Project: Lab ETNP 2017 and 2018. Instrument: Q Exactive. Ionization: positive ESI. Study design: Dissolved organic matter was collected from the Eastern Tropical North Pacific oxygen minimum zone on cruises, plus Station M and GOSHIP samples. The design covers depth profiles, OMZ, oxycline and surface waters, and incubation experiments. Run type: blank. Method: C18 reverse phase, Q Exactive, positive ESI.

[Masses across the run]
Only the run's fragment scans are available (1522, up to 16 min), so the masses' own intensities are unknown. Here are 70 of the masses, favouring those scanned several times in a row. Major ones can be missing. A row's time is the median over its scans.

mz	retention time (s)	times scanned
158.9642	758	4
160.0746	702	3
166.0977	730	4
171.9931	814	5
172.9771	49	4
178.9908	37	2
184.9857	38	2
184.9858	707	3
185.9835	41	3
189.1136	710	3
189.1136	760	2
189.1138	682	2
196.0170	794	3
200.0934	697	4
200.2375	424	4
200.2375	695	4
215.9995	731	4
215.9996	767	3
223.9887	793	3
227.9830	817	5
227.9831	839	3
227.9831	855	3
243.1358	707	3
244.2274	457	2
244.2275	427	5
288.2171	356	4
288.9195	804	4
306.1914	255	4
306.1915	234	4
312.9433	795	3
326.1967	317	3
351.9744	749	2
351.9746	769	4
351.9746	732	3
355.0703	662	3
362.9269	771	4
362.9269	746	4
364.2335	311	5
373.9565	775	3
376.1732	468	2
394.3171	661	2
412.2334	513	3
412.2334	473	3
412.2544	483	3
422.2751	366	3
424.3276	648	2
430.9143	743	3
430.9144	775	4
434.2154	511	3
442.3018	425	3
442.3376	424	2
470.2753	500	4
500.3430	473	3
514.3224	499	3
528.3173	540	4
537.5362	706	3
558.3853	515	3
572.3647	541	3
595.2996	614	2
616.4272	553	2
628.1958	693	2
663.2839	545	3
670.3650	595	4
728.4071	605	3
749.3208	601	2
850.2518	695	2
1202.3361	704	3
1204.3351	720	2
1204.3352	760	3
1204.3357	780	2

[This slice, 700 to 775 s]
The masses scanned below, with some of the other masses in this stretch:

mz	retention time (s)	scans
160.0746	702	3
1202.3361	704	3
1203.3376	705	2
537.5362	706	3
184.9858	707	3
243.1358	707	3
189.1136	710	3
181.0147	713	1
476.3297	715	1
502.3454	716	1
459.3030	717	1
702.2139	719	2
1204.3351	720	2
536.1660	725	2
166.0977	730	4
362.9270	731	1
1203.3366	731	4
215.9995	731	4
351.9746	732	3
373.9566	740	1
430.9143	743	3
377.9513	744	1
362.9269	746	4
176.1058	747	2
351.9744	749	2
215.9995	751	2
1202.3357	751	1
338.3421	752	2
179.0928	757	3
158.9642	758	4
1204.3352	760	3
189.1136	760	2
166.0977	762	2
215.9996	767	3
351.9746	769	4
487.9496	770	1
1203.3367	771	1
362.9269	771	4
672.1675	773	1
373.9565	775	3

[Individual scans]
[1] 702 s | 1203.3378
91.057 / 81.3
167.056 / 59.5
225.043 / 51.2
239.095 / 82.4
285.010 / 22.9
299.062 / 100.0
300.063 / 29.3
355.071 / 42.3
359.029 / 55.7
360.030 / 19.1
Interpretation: Reads as siloxane background ion. Confidence 0.95.

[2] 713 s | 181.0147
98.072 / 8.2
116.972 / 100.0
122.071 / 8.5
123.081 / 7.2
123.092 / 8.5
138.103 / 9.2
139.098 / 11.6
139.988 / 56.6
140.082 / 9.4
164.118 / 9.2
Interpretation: Reads as inorganic or metal-containing ion. Confidence 0.80.

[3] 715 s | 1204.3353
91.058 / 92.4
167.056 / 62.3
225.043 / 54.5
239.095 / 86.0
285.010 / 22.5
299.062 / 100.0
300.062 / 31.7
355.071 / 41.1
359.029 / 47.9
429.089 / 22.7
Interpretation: Reads as siloxane background ion. Confidence 0.95.

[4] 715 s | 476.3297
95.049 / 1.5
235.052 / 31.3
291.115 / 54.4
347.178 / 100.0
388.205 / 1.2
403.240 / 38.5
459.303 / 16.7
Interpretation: [M+NH4]+ of C28H43O3P; best candidate, uncertain: bis(2,4-ditert-butylphenyl) hydrogen phosphite, CC(C)(C)c1ccc(OP(O)Oc2ccc(C(C)(C)C)cc2C(C)(C)C)c(C(C)(C)C)c1. Confidence 0.57.
Candidates for C28H43O3P [M+NH4]+, with the chance of each: bis(2,4-ditert-butylphenyl) hydrogen phosphite, CC(C)(C)c1ccc(OP(O)Oc2ccc(C(C)(C)C)cc2C(C)(C)C)c(C(C)(C)C)c1 (0.57) | other (0.43)
Fragment ions: 235.052 C12H12O3P+ | 291.115 C16H20O3P+ (C12H27N lost) | 347.178 C20H28O3P+ (C8H19N lost) | 403.240 C24H36O3P+ (C4H11N lost) | 459.303 C28H44O3P+ (NH3 lost)

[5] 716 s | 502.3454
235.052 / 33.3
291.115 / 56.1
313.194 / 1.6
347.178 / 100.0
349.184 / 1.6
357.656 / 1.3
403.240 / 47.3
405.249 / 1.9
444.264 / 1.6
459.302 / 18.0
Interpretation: Formula candidates: C30H49NO3P+ 0.18. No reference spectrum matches.

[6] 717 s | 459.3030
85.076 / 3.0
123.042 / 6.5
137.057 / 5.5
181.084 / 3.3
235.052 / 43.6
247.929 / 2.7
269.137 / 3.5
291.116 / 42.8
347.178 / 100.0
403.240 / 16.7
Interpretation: Elutes with scan 4, and together they fit one molecule, C28H43O3P, as [M+NH4]+ there and [M+H]+ here. So this ion is probably C28H44O3P+.
Candidates for C28H43O3P [M+H]+, with the chance of each: bis(2,4-ditert-butylphenyl) hydrogen phosphite, CC(C)(C)c1ccc(OP(O)Oc2ccc(C(C)(C)C)cc2C(C)(C)C)c(C(C)(C)C)c1 (0.45) | other (0.55)
Fragment ions: 235.052 C12H12O3P+ | 291.116 C16H20O3P+ (C12H24 lost) | 347.178 C20H28O3P+ (C8H16 lost) | 403.240 C24H36O3P+ (C4H8 lost)

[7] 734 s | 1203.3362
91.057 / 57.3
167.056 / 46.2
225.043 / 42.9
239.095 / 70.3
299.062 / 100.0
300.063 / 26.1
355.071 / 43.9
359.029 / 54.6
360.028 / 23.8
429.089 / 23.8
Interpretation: Reads as siloxane background ion. Confidence 0.95.

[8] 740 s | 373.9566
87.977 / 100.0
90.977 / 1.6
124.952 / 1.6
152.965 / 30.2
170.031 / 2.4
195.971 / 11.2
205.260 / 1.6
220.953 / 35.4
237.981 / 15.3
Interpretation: Reads as inorganic or metal-containing ion. Confidence 0.80.

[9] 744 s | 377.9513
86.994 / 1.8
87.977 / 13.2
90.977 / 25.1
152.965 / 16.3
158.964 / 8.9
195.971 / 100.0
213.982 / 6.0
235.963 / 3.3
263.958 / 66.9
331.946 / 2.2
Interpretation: Reads as inorganic or metal-containing ion. Confidence 0.80.

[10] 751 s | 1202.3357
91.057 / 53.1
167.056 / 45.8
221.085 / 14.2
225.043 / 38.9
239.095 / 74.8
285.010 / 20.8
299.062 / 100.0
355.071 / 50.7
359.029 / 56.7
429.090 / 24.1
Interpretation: Reads as siloxane background ion. Confidence 0.95.

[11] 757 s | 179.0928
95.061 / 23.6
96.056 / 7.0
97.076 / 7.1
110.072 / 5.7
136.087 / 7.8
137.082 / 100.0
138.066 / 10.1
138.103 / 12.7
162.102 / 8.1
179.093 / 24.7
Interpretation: Likely formula C8H10N4O ([M+H]+, ion C8H11N4O+). Confidence 0.82.
Fragment ions: 95.061 C5H7N2+ (C3H4N2O lost) | 96.056 C4H6N3+ (C4H5NO lost) | 97.076 C5H9N2+ (C3H2N2O lost) | 110.072 C5H8N3+ (C3H3NO lost) | 136.087 C7H10N3+ (HNCO lost) | 137.082 C6H9N4+ (C2H2O lost) | 138.066 C6H8N3O+ (C2H3N lost) | 179.093 C8H11N4O+ precursor

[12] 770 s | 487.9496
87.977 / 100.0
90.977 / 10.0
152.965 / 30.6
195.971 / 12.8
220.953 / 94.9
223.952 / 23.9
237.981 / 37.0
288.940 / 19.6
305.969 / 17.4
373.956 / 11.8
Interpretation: Reads as inorganic or metal-containing ion. Confidence 0.80.

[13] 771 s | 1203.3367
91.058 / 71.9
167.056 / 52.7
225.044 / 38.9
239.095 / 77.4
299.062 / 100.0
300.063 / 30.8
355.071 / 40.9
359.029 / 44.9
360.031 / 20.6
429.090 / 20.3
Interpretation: Reads as siloxane background ion. Confidence 0.95.

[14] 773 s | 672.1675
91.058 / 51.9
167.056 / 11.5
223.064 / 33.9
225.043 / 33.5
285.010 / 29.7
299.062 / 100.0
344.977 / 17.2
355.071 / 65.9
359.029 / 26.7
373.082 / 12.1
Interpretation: Reads as siloxane background ion. Confidence 0.95.

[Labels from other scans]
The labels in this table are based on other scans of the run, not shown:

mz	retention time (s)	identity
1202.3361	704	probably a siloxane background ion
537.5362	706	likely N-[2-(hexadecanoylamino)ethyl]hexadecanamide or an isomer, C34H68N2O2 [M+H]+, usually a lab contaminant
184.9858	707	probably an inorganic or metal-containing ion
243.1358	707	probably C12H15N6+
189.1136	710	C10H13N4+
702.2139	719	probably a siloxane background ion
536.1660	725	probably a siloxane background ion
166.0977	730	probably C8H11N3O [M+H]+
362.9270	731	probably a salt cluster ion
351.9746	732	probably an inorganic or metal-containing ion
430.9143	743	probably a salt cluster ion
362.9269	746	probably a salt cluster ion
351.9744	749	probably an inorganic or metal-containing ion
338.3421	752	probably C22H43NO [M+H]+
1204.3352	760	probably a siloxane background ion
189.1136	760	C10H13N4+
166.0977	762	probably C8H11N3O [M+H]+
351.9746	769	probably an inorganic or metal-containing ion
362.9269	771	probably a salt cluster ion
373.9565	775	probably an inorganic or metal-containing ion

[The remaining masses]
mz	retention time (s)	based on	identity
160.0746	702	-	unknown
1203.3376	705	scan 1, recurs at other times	probably a siloxane background ion (perhaps background, or a peak's tail)
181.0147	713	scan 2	probably an inorganic or metal-containing ion
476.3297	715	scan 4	tentatively bis(2,4-ditert-butylphenyl) hydrogen phosphite, C28H43O3P [M+NH4]+, usually a lab contaminant
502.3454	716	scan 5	unknown
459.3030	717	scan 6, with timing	probably [M+H]+ of the molecule that gives 476.3297 (C28H43O3P), usually a lab contaminant
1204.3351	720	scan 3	probably a siloxane background ion
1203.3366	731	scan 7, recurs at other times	probably a siloxane background ion (perhaps background, or a peak's tail)
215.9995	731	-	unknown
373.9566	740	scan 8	probably an inorganic or metal-containing ion
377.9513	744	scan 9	probably an inorganic or metal-containing ion
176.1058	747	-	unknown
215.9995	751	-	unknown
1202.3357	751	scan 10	probably a siloxane background ion
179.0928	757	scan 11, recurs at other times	probably C8H10N4O [M+H]+ (perhaps background, or a peak's tail)
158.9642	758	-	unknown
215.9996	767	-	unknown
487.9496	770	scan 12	probably an inorganic or metal-containing ion
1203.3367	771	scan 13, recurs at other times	probably a siloxane background ion (perhaps background, or a peak's tail)
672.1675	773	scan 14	probably a siloxane background ion

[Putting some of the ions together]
- At 715 s, 2 masses probably come from one molecule, tentatively bis(2,4-ditert-butylphenyl) hydrogen phosphite (C28H43O3P), usually a lab contaminant: 476.3297 [M+NH4]+ and 459.3030 [M+H]+.